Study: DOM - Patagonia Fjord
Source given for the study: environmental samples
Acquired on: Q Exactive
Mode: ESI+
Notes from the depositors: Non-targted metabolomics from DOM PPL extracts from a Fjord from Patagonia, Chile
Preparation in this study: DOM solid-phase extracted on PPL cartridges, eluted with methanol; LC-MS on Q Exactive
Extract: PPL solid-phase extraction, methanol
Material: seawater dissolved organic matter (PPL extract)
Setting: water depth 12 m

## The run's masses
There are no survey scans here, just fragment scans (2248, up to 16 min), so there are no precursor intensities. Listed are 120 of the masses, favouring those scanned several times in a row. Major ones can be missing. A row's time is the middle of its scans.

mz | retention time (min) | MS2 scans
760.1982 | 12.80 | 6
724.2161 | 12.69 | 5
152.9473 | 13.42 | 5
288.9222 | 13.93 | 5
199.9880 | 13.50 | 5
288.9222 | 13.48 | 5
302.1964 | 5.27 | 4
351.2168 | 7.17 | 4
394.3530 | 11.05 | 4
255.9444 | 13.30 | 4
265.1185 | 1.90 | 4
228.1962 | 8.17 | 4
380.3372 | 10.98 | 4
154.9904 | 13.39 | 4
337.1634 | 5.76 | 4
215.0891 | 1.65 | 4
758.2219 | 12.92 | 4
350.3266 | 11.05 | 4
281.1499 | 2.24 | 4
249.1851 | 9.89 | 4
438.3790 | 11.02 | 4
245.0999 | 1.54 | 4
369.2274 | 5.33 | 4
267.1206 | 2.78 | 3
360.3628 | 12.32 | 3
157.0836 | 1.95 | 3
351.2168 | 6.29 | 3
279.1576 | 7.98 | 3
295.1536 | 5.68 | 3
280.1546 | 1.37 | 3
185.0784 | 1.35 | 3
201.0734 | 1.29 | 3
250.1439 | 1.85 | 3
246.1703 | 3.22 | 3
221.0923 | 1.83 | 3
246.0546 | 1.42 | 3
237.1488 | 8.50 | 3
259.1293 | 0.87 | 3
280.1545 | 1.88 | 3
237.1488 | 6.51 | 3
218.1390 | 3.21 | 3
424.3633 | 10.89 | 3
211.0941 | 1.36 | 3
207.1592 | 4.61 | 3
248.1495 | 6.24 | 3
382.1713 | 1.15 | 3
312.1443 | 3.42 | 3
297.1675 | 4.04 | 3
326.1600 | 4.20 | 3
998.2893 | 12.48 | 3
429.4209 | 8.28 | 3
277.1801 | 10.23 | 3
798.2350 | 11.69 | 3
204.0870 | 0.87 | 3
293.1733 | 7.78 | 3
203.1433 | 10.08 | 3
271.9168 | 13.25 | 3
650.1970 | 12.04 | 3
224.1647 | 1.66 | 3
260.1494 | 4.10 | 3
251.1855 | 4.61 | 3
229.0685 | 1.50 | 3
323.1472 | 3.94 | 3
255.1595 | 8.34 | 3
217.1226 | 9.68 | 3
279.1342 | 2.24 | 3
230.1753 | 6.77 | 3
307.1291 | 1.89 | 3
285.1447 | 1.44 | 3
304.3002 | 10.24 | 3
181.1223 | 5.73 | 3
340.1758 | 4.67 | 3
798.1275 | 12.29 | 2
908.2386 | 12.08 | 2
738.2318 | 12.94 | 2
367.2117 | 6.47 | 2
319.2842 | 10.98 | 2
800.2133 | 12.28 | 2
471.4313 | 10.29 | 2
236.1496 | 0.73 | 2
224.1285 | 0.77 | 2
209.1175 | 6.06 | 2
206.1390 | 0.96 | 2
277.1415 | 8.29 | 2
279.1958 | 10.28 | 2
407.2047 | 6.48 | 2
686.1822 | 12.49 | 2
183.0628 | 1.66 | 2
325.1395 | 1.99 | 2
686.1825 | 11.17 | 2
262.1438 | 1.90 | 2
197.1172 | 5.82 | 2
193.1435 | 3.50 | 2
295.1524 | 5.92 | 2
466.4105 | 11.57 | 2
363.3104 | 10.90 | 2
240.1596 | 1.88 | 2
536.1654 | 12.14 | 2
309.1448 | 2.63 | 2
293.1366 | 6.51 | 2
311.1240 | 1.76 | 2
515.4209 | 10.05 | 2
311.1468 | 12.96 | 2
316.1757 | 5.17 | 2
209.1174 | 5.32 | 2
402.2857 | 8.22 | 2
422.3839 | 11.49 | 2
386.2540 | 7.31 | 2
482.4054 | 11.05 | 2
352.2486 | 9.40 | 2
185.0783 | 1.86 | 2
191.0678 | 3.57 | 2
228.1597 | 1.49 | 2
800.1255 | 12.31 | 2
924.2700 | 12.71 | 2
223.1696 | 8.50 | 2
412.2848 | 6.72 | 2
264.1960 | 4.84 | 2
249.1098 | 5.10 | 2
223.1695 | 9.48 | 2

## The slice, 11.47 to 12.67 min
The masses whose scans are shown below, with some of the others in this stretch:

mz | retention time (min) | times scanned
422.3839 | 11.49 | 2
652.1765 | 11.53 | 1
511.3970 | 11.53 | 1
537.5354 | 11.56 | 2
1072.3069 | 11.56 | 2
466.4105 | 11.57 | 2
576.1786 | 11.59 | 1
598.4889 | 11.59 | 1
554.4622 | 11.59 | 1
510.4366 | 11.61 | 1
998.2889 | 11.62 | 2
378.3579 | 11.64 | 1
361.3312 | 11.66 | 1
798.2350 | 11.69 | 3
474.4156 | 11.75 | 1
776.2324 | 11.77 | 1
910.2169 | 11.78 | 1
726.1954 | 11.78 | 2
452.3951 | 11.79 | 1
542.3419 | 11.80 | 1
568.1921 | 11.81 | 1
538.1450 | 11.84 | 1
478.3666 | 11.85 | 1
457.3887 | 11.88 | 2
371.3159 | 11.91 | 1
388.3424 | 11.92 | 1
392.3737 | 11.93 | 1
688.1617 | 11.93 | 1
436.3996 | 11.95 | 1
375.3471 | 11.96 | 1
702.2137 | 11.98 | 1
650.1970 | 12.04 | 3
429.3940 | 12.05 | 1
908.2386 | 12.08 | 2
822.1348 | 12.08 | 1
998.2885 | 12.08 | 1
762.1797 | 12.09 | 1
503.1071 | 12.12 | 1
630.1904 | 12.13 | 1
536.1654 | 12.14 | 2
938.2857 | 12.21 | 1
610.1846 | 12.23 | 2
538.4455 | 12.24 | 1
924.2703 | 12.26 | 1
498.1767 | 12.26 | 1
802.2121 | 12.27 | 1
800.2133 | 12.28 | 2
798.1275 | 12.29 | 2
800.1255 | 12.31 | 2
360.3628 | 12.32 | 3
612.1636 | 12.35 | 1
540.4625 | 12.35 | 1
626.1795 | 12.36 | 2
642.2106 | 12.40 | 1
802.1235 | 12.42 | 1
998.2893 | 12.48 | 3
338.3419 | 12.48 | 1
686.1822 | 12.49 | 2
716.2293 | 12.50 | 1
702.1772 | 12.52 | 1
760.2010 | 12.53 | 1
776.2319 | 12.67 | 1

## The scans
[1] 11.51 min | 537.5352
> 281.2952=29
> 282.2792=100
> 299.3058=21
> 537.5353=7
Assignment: Likely formula C34H68N2O2 ([M+H]+, ion C34H69N2O2+).
Peak assignments: 281.2952 C18H37N2+; 282.2792 C18H36NO+; 299.3058 C18H39N2O+; 537.5353 C34H69N2O2+ precursor
Candidates for C34H68N2O2 [M+H]+, with the chance of each: N-[2-(hexadecanoylamino)ethyl]hexadecanamide, CCCCCCCCCCCCCCCC(=O)NCCNC(=O)CCCCCCCCCCCCCCC (55%); 2-hexyl-N-[2-(2-hexyldecanoylamino)ethyl]decanamide, CCCCCCCCC(CCCCCC)C(=O)NCCNC(=O)C(CCCCCC)CCCCCCCC (4%); not listed (41%)

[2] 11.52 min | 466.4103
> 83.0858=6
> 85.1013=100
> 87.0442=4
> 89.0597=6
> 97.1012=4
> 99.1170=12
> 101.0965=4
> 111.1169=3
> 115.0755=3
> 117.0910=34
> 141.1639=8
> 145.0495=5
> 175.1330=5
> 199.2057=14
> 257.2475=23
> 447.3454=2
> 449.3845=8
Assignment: Likely formula C25H52O6 ([M+NH4]+, ion C25H56NO6+).
Peak assignments: 83.0858 C6H11+; 85.1013 C6H13+; 99.1170 C7H15+; 117.0910 C6H13O2+; 141.1639 C10H21+; 145.0495 C6H9O4+; 175.1330 C9H19O3+; 199.2057 C13H27O+; 449.3845 C25H53O6+
Candidates for C25H52O6 [M+NH4]+, with the chance of each: CCCCCCCCCCOCC(C)OCC(C)OCC(C)OCC(C)OCC(C)O (in silico) (19%); CCCCCCCCCCOC(C)COC(C)COC(C)COC(C)COC(C)CO (4%); not listed (77%)

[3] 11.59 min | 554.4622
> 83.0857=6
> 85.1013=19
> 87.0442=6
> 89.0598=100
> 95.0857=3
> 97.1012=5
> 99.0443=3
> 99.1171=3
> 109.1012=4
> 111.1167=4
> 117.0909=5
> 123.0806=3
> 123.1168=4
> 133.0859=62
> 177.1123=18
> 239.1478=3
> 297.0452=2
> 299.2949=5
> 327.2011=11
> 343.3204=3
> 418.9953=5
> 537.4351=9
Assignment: Likely formula C29H60O8 ([M+NH4]+, ion C29H64NO8+).
Peak assignments: 83.0857 C6H11+; 85.1013 C6H13+; 87.0442 C4H7O2+; 97.1012 C7H13+; 117.0909 C6H13O2+; 123.1168 C9H15+; 299.2949 C19H39O2+; 327.2011 C14H31O8+; 537.4351 C29H61O8+
Candidates for C29H60O8 [M+NH4]+, with the chance of each: CCCCCCCCCCCCCCCOCCOCCOCCOCCOCCOCCOCCO (48%); not listed (52%)

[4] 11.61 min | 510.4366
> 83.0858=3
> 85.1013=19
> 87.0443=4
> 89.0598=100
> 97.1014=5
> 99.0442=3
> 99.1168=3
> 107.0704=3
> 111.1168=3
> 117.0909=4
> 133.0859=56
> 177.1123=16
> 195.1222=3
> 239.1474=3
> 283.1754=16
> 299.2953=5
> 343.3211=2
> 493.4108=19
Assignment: Likely formula C27H56O7 ([M+NH4]+, ion C27H60NO7+).
Peak assignments: 85.1013 C6H13+; 87.0443 C4H7O2+; 97.1014 C7H13+; 117.0909 C6H13O2+; 283.1754 C12H27O7+; 493.4108 C27H57O7+
Candidates for C27H56O7 [M+NH4]+, with the chance of each: CCCCCCCCCCCCCCCOCCOCCOCCOCCOCCOCCO (50%); not listed (50%)

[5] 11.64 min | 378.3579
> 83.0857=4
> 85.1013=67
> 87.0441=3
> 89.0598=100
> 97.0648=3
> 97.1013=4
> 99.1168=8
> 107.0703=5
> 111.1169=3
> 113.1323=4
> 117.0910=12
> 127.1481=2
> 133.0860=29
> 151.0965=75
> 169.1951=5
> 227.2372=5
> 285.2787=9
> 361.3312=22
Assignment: [M+NH4]+ of C21H44O4; a weak lead is 2-[2-(2-pentadecoxyethoxy)ethoxy]ethanol, CCCCCCCCCCCCCCCOCCOCCOCCO or something close to it.
Peak assignments: 83.0857 C6H11+; 85.1013 C6H13+; 97.1013 C7H13+; 99.1168 C7H15+; 107.0703 C4H11O3+; 113.1323 C8H17+; 117.0910 C6H13O2+; 151.0965 C6H15O4+; 169.1951 C12H25+; 285.2787 C18H37O2+; 361.3312 C21H45O4+

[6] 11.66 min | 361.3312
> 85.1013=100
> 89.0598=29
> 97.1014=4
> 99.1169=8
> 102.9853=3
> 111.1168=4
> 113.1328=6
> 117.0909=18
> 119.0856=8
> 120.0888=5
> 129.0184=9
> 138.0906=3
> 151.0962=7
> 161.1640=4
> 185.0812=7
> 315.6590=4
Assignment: Comes out with scan 5, and together they fit one molecule, C21H44O4, as [M+NH4]+ there and [M+H]+ here. That would make the ion C21H45O4+.
Peak assignments: 85.1013 C6H13+; 99.1169 C7H15+; 111.1168 C8H15+; 113.1328 C8H17+; 117.0909 C6H13O2+; 119.0856 C9H11+; 151.0962 C6H15O4+

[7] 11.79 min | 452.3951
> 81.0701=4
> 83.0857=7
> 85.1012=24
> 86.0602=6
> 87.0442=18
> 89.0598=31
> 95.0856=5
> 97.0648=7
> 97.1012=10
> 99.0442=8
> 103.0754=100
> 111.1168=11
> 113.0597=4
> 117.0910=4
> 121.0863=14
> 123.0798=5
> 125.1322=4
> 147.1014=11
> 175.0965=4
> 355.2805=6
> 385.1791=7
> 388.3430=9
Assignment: Likely formula C24H50O6 ([M+NH4]+, ion C24H54NO6+).
Peak assignments: 81.0701 C6H9+; 83.0857 C6H11+; 85.1012 C6H13+; 87.0442 C4H7O2+; 95.0856 C7H11+; 97.0648 C6H9O+; 97.1012 C7H13+; 99.0442 C5H7O2+; 103.0754 C5H11O2+; 111.1168 C8H15+; 113.0597 C6H9O2+; 117.0910 C6H13O2+; 125.1322 C9H17+; 147.1014 C7H15O3+; 175.0965 C8H15O4+; 388.3430 C22H46NO4+

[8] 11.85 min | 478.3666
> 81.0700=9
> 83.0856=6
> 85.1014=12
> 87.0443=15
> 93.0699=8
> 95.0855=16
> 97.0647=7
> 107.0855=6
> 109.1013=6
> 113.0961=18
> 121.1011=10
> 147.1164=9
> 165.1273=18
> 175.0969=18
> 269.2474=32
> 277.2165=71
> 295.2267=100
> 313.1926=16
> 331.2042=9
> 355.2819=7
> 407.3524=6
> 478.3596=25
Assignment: Low-mass fragments fit 165.1273 C11H17O+, 147.1164 C11H15+, 113.0961 C7H13O+, 109.1013 C8H13+, 107.0855 C8H11+, 97.0647 C6H9O+, 95.0855 C7H11+, 93.0699 C7H9+, 87.0443 C4H7O2+, 85.1014 C6H13+, 83.0856 C6H11+, 81.0700 C6H9+. Formula: undetermined. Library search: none.

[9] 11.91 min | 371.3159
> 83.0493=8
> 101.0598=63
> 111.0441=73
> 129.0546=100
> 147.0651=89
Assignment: Putatively Di(2-ethylhexyl) adipate (C22H42O4, [M+H]+): CCCCC(CC)COC(=O)CCCCC(=O)OCC(CC)CCCC.
Peak assignments: 83.0493 C5H7O+; 101.0598 C5H9O2+; 111.0441 C6H7O2+; 129.0546 C6H9O3+; 147.0651 C6H11O4+

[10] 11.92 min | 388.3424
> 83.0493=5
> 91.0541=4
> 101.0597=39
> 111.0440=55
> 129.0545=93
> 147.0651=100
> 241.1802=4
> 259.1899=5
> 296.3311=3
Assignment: Appears at about the same time as scan 9, and the two masses fit one molecule, C22H42O4, as [M+H]+ there and [M+NH4]+ here. So this ion is probably C22H46NO4+.
Peak assignments: 83.0493 C5H7O+; 101.0597 C5H9O2+; 111.0440 C6H7O2+; 129.0545 C6H9O3+; 147.0651 C6H11O4+; 259.1899 C14H27O4+

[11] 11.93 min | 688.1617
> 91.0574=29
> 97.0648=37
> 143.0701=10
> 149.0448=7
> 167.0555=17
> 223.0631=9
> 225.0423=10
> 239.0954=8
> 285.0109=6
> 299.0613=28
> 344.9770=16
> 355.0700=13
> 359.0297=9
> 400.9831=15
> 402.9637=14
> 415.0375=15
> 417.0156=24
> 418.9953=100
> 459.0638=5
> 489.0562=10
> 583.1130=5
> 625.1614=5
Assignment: Likely siloxane background ion. A better scan would help confirm this.

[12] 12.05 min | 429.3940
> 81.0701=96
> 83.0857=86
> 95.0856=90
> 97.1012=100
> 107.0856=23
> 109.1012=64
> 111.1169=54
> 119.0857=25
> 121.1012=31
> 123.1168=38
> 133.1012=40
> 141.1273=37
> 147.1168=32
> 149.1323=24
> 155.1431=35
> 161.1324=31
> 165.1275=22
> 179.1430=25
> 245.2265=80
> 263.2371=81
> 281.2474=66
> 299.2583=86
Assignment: Likely formula C26H52O4 ([M+H]+, ion C26H53O4+).
Peak assignments: 81.0701 C6H9+; 83.0857 C6H11+; 95.0856 C7H11+; 97.1012 C7H13+; 107.0856 C8H11+; 109.1012 C8H13+; 111.1169 C8H15+; 119.0857 C9H11+; 123.1168 C9H15+; 133.1012 C10H13+; 141.1273 C9H17O+; 147.1168 C11H15+; 149.1323 C11H17+; 155.1431 C10H19O+; 161.1324 C12H17+; 165.1275 C11H17O+; 179.1430 C12H19O+; 299.2583 C18H35O3+

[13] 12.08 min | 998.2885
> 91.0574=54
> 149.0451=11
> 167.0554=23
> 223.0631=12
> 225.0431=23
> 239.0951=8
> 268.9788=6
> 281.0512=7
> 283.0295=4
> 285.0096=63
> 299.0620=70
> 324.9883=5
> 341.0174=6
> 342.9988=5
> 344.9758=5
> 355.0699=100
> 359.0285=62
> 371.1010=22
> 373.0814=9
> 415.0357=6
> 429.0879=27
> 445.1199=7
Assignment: Likely siloxane background ion.

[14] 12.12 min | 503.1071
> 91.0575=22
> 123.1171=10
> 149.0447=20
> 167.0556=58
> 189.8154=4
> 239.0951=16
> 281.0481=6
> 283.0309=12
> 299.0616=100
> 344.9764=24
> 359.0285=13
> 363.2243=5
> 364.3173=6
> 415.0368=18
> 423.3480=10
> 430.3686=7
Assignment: Likely siloxane background ion.

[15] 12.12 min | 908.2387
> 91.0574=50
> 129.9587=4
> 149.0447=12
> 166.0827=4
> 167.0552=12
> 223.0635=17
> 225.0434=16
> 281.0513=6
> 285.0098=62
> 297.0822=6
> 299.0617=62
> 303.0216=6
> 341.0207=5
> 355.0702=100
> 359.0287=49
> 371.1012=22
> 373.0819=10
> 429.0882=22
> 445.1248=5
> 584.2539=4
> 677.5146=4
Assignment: Likely siloxane background ion.

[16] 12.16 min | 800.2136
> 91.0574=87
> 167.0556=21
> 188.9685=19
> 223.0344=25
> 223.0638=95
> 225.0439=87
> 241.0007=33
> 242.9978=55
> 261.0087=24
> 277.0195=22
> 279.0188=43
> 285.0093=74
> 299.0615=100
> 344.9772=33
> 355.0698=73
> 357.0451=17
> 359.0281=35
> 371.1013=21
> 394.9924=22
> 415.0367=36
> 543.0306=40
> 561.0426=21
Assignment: Likely siloxane background ion.

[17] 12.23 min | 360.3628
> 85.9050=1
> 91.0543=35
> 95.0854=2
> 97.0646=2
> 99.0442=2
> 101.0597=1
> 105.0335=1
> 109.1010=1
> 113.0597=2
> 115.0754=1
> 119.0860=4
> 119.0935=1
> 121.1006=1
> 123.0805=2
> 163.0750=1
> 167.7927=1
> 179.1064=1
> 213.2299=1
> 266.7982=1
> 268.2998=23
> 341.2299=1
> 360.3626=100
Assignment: Cetalkonium, CCCCCCCCCCCCCCCC[N+](C)(C)Cc1ccccc1 or a close isomer (C25H46N, [M]+). A better scan would help confirm this.
Peak assignments: 91.0543 C7H7+; 95.0854 C7H11+; 109.1010 C8H13+; 119.0860 C9H11+; 268.2998 C18H38N+; 360.3626 C25H46N+ precursor

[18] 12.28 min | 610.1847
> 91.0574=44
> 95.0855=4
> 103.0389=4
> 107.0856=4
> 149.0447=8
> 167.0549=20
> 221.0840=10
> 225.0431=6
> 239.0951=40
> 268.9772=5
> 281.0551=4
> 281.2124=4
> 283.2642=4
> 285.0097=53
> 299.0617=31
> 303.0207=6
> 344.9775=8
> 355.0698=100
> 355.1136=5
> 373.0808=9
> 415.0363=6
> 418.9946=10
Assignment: Likely siloxane background ion.

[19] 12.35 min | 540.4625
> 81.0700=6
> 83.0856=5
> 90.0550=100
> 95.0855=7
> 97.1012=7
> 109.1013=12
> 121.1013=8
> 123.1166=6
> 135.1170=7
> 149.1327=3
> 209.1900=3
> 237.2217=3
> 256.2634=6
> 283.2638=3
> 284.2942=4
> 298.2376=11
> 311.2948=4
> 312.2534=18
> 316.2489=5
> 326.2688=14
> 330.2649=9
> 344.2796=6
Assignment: The ion is C32H62NO5+.
Peak assignments: 81.0700 C6H9+; 83.0856 C6H11+; 90.0550 C3H8NO2+; 95.0855 C7H11+; 97.1012 C7H13+; 109.1013 C8H13+; 123.1166 C9H15+; 135.1170 C10H15+; 256.2634 C16H34NO+; 298.2376 C17H32NO3+; 311.2948 C20H39O2+; 312.2534 C18H34NO3+; 316.2489 C17H34NO4+; 326.2688 C19H36NO3+; 330.2649 C18H36NO4+; 344.2796 C19H38NO4+

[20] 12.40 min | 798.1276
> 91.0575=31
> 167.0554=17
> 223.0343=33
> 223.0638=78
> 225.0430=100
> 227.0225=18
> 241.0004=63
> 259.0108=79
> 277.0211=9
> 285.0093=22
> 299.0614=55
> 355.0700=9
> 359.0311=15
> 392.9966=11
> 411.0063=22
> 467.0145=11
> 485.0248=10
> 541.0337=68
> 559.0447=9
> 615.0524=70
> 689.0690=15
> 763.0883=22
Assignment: Likely siloxane background ion.

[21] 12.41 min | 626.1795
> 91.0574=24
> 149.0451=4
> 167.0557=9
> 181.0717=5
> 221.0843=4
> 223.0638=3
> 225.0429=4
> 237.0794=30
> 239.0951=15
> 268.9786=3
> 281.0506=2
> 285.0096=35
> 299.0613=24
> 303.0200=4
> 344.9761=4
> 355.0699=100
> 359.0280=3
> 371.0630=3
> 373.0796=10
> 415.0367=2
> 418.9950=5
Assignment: Likely siloxane background ion.

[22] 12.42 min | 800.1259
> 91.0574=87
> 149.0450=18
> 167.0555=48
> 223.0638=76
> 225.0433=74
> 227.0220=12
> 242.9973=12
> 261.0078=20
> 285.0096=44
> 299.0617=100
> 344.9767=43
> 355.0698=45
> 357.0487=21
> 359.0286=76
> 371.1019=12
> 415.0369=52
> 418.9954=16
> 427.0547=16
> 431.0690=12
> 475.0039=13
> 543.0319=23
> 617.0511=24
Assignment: Likely siloxane background ion.

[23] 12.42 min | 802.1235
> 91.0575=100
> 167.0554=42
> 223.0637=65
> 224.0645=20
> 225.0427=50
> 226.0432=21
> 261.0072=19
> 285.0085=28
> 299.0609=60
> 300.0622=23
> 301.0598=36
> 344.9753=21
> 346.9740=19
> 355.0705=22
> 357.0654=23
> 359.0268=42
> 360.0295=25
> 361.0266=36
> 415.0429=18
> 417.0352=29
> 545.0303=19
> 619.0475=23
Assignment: Formula: undetermined. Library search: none.

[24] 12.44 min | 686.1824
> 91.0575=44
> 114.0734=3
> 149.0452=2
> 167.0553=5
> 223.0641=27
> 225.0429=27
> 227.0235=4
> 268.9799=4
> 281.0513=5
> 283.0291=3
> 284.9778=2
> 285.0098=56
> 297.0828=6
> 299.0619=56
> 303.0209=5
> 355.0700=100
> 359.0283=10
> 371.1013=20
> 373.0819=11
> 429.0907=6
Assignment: Likely siloxane background ion.

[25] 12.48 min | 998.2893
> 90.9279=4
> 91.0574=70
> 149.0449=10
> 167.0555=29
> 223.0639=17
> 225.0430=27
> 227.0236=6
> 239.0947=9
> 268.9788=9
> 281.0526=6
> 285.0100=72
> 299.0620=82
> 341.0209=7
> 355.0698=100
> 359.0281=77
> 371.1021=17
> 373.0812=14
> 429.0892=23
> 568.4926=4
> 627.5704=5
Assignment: Likely siloxane background ion.

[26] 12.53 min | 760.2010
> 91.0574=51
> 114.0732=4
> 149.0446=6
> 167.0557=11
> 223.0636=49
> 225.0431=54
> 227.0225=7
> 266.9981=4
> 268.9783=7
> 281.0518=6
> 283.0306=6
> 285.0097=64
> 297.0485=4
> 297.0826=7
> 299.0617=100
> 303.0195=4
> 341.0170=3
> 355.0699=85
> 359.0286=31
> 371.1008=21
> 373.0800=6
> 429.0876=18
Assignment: Likely siloxane background ion.

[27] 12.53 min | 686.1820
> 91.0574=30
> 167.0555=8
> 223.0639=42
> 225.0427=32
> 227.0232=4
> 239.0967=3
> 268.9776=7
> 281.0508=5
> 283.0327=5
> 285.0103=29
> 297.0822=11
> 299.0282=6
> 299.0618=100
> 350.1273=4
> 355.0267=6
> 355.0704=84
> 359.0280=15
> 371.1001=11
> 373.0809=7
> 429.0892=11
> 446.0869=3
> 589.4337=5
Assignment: Likely siloxane background ion.

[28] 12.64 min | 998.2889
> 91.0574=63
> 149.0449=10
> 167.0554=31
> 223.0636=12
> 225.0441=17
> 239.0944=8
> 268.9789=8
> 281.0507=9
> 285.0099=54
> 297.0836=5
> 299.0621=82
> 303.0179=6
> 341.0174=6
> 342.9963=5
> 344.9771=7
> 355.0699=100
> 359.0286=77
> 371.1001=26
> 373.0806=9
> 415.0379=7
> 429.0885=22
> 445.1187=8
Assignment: Likely siloxane background ion.

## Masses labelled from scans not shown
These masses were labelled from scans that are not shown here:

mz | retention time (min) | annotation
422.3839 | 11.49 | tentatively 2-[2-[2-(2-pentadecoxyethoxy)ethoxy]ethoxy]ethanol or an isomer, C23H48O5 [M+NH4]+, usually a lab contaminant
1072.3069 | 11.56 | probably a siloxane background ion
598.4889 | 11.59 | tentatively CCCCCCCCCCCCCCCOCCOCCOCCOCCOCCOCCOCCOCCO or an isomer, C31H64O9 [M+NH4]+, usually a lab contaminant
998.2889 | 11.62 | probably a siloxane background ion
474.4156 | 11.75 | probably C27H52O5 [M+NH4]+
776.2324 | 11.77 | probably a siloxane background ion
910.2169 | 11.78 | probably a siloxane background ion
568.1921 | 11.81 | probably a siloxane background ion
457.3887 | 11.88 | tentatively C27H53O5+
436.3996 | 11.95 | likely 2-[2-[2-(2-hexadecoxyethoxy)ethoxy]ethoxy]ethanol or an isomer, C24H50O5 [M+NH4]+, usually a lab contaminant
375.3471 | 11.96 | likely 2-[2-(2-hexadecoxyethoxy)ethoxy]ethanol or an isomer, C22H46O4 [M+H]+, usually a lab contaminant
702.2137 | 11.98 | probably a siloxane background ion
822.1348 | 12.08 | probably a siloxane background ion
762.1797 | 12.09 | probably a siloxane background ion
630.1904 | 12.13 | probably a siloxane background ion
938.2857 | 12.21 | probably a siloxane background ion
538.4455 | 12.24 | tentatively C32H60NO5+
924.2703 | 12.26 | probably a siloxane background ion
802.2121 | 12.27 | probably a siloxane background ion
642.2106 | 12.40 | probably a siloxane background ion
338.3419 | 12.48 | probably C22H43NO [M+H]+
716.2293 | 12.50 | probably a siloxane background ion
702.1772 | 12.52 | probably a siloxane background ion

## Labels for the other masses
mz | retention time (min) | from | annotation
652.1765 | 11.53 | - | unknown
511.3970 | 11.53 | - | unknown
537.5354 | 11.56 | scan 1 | probably C34H68N2O2 [M+H]+
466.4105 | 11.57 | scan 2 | probably C25H52O6 [M+NH4]+, in a PEG-type series, so probably a contaminant
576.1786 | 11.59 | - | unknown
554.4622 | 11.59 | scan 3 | probably C29H60O8 [M+NH4]+, in a PEG-type series, so probably a contaminant
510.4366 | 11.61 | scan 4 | probably C27H56O7 [M+NH4]+, in a PEG-type series, so probably a contaminant
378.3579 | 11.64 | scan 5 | tentatively 2-[2-(2-pentadecoxyethoxy)ethoxy]ethanol or an isomer, C21H44O4 [M+NH4]+, usually a lab contaminant
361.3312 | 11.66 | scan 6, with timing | probably [M+H]+ of the molecule that gives 378.3579 (tentatively 2-[2-(2-pentadecoxyethoxy)ethoxy]ethanol or an isomer), usually a lab contaminant
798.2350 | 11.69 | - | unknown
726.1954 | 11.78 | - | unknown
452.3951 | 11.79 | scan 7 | probably C24H50O6 [M+NH4]+, in a PEG-type series, so probably a contaminant
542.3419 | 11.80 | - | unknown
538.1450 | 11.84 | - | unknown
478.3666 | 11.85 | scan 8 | unknown
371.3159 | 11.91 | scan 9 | putatively Di(2-ethylhexyl) adipate, C22H42O4 [M+H]+, usually a lab contaminant
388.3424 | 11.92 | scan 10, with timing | probably [M+NH4]+ of the molecule that gives 371.3159 (putatively Di(2-ethylhexyl) adipate), usually a lab contaminant
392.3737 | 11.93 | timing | probably [M+NH4]+ of the molecule that gives 375.3471 (likely 2-[2-(2-hexadecoxyethoxy)ethoxy]ethanol or an isomer), usually a lab contaminant
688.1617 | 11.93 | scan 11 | probably a siloxane background ion
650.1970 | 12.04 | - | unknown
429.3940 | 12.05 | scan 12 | probably C26H52O4 [M+H]+
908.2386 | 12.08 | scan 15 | probably a siloxane background ion
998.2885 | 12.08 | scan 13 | probably a siloxane background ion
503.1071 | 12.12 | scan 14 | probably a siloxane background ion
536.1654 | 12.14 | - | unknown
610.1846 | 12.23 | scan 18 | probably a siloxane background ion
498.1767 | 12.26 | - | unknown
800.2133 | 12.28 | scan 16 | probably a siloxane background ion
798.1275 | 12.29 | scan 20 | probably a siloxane background ion
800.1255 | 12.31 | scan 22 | probably a siloxane background ion
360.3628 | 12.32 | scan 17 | likely Cetalkonium or an isomer, C25H46N [M]+, usually a lab contaminant
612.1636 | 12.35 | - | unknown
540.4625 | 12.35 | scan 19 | C32H62NO5+
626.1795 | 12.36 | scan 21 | probably a siloxane background ion
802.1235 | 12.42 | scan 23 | unknown
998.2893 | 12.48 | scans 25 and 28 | probably a siloxane background ion
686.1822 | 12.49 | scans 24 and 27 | probably a siloxane background ion
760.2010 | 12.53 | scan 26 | probably a siloxane background ion
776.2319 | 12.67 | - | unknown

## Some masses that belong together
- At 11.64 min, 2 masses probably come from one molecule, tentatively 2-[2-(2-pentadecoxyethoxy)ethoxy]ethanol or an isomer (C21H44O4), usually a lab contaminant: 378.3579 [M+NH4]+ and 361.3312 [M+H]+.
- At 11.91 min, 2 masses probably come from one molecule, putatively Di(2-ethylhexyl) adipate (C22H42O4), usually a lab contaminant: 371.3159 [M+H]+ and 388.3424 [M+NH4]+.
- At 11.96 min, 2 masses probably come from one molecule, likely 2-[2-(2-hexadecoxyethoxy)ethoxy]ethanol or an isomer (C22H46O4), usually a lab contaminant: 375.3471 [M+H]+ and 392.3737 [M+NH4]+.